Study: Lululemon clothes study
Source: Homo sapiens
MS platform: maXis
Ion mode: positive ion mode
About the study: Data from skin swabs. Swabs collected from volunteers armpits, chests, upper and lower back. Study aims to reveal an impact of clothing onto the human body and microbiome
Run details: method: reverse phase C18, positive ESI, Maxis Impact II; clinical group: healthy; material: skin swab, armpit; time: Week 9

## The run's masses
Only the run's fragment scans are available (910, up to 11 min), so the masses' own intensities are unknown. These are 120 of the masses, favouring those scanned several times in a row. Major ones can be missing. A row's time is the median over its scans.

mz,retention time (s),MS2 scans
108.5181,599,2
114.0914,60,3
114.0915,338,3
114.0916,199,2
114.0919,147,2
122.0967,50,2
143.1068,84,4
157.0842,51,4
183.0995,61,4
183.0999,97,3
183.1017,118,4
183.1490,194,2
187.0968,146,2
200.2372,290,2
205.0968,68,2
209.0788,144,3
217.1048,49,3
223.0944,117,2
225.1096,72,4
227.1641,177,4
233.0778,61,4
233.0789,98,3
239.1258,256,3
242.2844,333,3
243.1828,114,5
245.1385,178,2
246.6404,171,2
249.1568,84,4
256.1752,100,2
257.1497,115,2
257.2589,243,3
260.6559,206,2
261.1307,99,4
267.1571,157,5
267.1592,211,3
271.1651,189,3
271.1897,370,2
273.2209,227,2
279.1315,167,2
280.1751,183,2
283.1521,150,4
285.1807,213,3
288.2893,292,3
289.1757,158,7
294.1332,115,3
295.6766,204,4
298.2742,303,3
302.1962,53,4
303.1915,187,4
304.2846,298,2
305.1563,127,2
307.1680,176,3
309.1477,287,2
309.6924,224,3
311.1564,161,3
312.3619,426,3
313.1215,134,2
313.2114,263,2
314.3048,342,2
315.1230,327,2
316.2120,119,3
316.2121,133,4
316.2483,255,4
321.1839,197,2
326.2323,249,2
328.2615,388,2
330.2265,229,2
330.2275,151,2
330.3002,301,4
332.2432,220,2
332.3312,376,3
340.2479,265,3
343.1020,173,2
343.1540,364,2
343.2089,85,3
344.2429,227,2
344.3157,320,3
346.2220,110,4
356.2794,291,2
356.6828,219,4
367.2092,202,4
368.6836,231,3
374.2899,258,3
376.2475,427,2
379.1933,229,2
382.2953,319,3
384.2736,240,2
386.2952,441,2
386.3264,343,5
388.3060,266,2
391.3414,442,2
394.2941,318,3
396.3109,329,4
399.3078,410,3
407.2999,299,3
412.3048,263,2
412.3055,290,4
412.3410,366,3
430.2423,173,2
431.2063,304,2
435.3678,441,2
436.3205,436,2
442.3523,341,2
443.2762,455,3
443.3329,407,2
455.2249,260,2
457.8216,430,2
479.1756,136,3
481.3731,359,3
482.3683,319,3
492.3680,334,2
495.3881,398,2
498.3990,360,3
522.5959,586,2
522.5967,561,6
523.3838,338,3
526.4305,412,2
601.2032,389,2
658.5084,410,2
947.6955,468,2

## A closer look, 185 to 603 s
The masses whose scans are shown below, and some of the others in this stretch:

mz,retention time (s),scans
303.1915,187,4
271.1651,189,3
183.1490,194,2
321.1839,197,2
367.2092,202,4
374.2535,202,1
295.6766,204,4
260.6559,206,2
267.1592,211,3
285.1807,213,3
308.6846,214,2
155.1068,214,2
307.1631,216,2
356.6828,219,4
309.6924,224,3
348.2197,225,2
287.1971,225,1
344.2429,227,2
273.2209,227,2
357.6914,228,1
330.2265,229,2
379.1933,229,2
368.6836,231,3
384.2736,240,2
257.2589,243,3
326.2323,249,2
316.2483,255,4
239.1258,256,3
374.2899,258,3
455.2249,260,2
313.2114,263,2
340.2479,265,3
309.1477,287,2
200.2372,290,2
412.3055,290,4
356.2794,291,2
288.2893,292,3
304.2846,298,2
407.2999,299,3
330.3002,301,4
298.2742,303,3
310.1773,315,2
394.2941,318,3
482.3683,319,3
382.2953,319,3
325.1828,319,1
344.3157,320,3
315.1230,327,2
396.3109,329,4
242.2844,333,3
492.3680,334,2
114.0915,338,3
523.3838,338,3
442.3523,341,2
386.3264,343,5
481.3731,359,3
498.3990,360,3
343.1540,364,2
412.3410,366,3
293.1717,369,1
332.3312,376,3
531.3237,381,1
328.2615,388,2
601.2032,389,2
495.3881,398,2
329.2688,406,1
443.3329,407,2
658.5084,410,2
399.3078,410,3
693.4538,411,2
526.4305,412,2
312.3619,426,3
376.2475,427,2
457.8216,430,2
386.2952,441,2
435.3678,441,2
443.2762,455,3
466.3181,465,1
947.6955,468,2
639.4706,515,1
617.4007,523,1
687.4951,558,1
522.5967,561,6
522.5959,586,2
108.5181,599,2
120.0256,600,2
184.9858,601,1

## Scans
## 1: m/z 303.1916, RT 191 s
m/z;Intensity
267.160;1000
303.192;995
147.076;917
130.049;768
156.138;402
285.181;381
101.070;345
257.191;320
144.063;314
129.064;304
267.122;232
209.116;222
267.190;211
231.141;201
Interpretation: Ion formula probably C14H27N2O5+.

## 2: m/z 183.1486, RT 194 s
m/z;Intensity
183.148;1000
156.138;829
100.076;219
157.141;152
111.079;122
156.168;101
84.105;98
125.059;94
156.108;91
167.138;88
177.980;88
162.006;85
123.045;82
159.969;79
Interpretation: Likely formula C10H18N2O ([M+H]+, ion C10H19N2O+). This scan alone may not settle the call. (p = 0.93).
Assigned peaks:
- 183.148: precursor
- 156.138: C9H18NO+ (HCN lost)
- 111.079: C7H11O+ (C3H8N2 lost)
- 100.076: C5H10NO+ (C5H9N lost)

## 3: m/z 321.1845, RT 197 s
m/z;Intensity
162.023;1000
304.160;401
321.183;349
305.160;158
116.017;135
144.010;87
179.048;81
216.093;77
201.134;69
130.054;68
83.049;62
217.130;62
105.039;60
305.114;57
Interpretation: Neutral losses: NH3 to 304.160. Ranked ion formulas (unconfirmed): C14H29N2O4S+, score 0.71. If right, neutral C14H28N2O4S, [M+H]+. Assuming C14H29N2O4S+: fragment formulas: 304.160 C14H26NO4S+, 179.048 C5H11N2O3S+, 162.023 C5H8NO3S+, 116.017 C4H6NOS+, 83.049 C5H7O+. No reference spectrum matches.

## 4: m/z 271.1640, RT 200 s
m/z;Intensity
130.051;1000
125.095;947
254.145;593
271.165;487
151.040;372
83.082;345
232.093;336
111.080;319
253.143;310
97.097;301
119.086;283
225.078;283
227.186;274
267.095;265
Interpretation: Ion formula probably C13H23N2O4+. This scan alone may not settle the call.

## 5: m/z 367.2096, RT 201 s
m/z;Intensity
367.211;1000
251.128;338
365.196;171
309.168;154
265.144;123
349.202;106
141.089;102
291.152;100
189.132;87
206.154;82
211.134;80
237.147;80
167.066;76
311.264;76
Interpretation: Ion formula probably C18H32NaO6+. Another ion of the same compound would help confirm this. (p = 0.68).
Assigned peaks:
- 367.211: precursor
- 349.202: C18H30NaO5+ (H2O lost)
- 251.128: C12H20NaO4+
- 211.134: C12H19O3+
- 141.089: C6H14NaO2+

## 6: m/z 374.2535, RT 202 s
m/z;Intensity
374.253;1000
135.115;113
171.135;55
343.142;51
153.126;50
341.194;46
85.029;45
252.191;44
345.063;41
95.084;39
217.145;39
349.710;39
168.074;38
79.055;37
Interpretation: Small ions: 85.029 C4H5O2+, 79.055 C6H7+. Formula: undetermined. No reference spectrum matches.

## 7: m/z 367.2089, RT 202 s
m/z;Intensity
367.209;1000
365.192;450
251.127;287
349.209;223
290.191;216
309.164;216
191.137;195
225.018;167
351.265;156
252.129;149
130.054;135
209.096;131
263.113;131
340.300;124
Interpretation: Formula: undetermined. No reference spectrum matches.

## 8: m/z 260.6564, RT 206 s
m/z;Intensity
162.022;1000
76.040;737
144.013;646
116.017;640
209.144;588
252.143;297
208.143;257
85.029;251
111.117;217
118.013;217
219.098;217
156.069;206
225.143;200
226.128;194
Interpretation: Formula: undetermined. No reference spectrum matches.

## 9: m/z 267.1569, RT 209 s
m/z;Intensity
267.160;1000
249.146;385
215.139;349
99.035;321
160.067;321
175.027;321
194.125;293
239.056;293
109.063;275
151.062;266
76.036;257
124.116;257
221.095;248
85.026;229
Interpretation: Ion formula probably C15H23O4+. This scan alone may not settle the call. Much of the strong signal is not assigned to this ion.

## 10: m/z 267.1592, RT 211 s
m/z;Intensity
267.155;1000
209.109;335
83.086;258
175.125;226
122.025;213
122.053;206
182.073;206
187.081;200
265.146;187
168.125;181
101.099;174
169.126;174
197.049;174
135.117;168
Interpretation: Neutral losses: C5H8O4 to 135.117. Small ions: 83.086 C6H11+. Formula: undetermined. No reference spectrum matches.

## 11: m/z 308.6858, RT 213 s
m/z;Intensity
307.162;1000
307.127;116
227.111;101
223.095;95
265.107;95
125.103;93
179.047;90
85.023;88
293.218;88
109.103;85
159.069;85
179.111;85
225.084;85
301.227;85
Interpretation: Formula: undetermined. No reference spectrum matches.

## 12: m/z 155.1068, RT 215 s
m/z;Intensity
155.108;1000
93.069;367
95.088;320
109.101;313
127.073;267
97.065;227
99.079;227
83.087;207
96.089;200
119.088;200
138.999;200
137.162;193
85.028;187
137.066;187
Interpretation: Likely formula C9H14O2 ([M+H]+, ion C9H15O2+).

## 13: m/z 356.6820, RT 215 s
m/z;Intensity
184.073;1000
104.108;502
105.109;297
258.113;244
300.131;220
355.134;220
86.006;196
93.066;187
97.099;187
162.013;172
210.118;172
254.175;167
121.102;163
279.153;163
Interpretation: Small ions: 121.102 C9H13+, 104.108 C5H14NO+. Commonly read as 104.108 (choline), though other structures fit. Formula: undetermined. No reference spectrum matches.

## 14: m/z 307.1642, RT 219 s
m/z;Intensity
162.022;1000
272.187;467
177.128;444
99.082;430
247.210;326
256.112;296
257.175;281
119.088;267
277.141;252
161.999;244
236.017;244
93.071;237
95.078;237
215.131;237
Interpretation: Ion formula probably C14H24N2NaO4+. Another ion of the same compound would help confirm this.

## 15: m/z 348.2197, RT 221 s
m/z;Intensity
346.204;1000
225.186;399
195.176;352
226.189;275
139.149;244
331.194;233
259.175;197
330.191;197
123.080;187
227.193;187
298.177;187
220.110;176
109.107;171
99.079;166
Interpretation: Neutral losses: NH3 to 331.194. Small ions: 139.149 C10H19+. Formula: undetermined. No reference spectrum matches.

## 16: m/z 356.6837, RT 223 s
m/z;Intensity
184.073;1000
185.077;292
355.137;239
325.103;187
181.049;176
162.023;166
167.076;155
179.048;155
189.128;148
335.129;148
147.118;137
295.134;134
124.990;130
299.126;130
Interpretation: Formula: undetermined. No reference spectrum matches.

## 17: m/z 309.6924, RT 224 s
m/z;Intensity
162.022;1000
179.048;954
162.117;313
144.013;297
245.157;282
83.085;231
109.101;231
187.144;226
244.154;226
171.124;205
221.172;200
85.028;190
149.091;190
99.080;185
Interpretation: Small ions: 83.085 C6H11+. Formula: undetermined. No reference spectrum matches.

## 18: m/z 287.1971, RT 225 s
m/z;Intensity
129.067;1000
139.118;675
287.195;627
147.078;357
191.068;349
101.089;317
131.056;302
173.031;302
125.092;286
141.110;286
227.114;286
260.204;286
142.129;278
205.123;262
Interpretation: The ion is C14H27N2O4+. This scan alone may not settle the call.

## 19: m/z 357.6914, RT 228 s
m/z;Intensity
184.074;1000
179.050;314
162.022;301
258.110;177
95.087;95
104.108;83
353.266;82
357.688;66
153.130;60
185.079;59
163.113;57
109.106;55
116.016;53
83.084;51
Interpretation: Small ions: 104.108 C5H14NO+, 95.087 C7H11+, 83.084 C6H11+. Formula: undetermined. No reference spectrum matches.

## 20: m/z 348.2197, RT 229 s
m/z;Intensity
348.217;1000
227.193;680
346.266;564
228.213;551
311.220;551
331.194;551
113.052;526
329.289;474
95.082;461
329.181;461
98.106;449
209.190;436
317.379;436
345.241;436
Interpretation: Ion formula probably C20H30NO4+. This scan alone may not settle the call. Much of the strong signal is not assigned to this ion.

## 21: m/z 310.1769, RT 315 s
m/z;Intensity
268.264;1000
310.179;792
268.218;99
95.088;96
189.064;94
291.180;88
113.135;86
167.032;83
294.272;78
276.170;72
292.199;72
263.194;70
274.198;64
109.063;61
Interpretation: Ion formula probably C18H25NNaO2+. Another ion of the same compound would help confirm this. Much of the strong signal is not assigned to this ion.

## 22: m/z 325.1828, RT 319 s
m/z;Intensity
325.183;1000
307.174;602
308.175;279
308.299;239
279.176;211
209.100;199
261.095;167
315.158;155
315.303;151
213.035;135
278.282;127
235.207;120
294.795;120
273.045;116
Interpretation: Neutral losses: H2O to 307.174, CH2O2 to 279.176. Formula: undetermined. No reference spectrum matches.

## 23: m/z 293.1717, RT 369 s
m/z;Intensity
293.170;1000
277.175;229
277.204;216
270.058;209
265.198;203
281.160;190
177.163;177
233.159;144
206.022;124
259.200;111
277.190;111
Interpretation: Ion formula probably C15H26NaO4+. Another ion of the same compound would help confirm this.

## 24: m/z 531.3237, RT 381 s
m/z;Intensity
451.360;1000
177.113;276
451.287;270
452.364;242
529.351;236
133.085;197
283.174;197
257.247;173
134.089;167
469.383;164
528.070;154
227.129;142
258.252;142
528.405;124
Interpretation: Formula: undetermined. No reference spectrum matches.

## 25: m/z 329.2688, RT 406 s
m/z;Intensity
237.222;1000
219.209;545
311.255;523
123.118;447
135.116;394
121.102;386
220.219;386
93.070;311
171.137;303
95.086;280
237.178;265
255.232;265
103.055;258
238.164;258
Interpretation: Likely formula C19H36O4 ([M+H]+, ion C19H37O4+). (p = 0.94).
Assigned peaks:
- 311.255: C19H35O3+ (H2O lost)
- 255.232: C16H31O2+ (C3H6O2 lost)
- 237.222: C16H29O+ (C3H8O3 lost)
- 219.209: C16H27+
- 171.137: C10H19O2+
- 135.116: C10H15+
- 123.118: C9H15+
- 121.102: C9H13+
- 103.055: C8H7+
- 95.086: C7H11+
- 93.070: C7H9+

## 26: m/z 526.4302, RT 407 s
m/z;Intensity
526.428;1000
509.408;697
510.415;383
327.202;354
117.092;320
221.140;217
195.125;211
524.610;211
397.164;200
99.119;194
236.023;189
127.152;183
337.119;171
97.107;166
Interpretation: Ion formula probably C27H60NO8+. (p = 0.89). Likely class: Organooxygen compounds. This scan alone may not settle the call.
Assigned peaks:
- 526.428: precursor
- 509.408: C27H57O8+ (NH3 lost)
- 327.202: C14H31O8+
- 117.092: C6H13O2+
- 99.119: C7H15+

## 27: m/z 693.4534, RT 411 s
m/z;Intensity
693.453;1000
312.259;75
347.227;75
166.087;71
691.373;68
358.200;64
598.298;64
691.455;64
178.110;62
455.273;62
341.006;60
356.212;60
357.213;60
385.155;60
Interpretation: Ion formula probably C34H70KO11+. Another ion of the same compound would help confirm this.

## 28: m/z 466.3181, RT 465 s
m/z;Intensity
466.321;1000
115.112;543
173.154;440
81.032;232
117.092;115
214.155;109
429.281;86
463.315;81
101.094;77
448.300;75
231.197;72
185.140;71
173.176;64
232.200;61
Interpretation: Small ions: 173.176 C8H21N4+. Formula: undetermined. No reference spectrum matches.

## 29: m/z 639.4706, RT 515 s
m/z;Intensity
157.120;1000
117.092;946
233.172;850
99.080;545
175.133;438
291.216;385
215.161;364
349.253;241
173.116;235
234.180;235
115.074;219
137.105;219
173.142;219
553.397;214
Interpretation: Ion formula probably C33H67O11+. This scan alone may not settle the call.

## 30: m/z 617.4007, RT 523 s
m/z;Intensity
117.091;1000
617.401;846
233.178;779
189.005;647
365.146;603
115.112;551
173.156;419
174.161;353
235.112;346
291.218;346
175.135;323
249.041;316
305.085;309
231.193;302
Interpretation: Small ions: 174.161 C8H20N3O+. Formula: undetermined. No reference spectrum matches.

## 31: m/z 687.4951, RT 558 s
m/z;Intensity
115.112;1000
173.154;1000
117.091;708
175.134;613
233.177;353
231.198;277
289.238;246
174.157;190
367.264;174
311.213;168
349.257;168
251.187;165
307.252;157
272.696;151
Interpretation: Ranked ion formulas (unconfirmed): C38H72O8P+, score 0.40. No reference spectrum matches.

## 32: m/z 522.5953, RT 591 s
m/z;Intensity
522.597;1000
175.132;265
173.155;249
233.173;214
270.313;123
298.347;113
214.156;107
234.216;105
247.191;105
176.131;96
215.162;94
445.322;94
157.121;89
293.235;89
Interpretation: Ion formula probably C36H76N+. This scan alone may not settle the call.

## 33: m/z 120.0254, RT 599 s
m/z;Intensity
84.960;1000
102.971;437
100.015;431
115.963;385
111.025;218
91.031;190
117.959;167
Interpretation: Likely inorganic or metal-containing ion. (p = 0.80)

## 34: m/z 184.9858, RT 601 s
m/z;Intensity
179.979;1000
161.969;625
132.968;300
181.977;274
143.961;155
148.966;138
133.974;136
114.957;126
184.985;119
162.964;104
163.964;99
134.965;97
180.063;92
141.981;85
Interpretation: Likely inorganic or metal-containing ion. This scan alone may not settle the call. (p = 0.78)

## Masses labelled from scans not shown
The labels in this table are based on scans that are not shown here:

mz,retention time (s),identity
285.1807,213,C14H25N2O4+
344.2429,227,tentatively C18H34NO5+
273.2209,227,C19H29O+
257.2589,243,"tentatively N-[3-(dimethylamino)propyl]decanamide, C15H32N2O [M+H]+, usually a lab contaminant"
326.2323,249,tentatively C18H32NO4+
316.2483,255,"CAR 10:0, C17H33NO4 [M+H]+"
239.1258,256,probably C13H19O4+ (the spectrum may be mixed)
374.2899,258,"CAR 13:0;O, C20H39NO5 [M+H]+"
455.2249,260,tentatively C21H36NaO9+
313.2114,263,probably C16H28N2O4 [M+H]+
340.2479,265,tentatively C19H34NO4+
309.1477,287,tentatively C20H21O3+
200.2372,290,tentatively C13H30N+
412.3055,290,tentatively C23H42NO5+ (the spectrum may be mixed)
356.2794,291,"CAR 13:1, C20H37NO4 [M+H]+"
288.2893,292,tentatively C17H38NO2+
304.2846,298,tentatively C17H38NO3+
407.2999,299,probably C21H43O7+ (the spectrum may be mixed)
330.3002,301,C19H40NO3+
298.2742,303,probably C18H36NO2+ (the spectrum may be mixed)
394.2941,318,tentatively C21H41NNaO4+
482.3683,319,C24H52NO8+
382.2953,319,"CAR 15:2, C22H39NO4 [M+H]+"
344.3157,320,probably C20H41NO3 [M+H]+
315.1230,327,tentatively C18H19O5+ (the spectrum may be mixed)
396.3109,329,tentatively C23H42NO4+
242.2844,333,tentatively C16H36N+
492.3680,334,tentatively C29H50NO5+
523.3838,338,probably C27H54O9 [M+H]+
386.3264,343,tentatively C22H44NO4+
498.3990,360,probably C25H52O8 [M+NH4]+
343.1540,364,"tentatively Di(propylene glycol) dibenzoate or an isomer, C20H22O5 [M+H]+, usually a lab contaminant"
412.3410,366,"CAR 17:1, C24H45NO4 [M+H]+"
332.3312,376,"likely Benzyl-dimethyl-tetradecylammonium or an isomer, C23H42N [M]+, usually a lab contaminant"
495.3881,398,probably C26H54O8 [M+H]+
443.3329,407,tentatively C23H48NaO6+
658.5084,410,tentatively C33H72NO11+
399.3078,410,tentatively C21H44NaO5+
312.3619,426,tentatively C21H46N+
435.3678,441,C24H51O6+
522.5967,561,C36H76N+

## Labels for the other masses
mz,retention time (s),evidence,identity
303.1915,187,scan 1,tentatively C14H27N2O5+
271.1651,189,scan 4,tentatively C13H23N2O4+
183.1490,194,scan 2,probably C10H18N2O [M+H]+
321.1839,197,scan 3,unknown
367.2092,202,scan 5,tentatively C18H32NaO6+
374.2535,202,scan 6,unknown
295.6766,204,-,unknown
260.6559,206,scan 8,unknown
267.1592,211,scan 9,tentatively C15H23O4+ (the spectrum may be mixed)
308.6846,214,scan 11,unknown
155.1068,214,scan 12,probably C9H14O2 [M+H]+
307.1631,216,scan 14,tentatively C14H24N2NaO4+
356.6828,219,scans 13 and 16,unknown
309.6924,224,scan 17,unknown
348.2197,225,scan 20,tentatively C20H30NO4+ (the spectrum may be mixed)
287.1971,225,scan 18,probably C14H27N2O4+
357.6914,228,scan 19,unknown
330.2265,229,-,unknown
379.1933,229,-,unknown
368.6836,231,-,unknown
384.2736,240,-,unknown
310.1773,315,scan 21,tentatively C18H25NNaO2+ (the spectrum may be mixed)
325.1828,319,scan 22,unknown
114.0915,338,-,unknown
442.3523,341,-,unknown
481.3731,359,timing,probably [M+H]+ of the molecule that gives 498.3990 (C25H52O8)
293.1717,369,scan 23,tentatively C15H26NaO4+
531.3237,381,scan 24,unknown
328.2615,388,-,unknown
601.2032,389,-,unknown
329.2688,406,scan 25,probably C19H36O4 [M+H]+
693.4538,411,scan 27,tentatively C34H70KO11+
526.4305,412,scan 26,"tentatively C27H60NO8+, in a PEG-type series, so probably a contaminant"
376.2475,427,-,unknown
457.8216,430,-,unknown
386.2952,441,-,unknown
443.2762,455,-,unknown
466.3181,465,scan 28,unknown
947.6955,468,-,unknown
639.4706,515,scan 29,tentatively C33H67O11+
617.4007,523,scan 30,unknown
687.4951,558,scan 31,unknown
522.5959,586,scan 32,tentatively C36H76N+
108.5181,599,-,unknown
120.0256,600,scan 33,probably an inorganic or metal-containing ion
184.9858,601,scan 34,probably an inorganic or metal-containing ion

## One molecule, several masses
- At 360 s, 2 masses probably come from one molecule, C25H52O8: 498.3990 [M+NH4]+ and 481.3731 [M+H]+.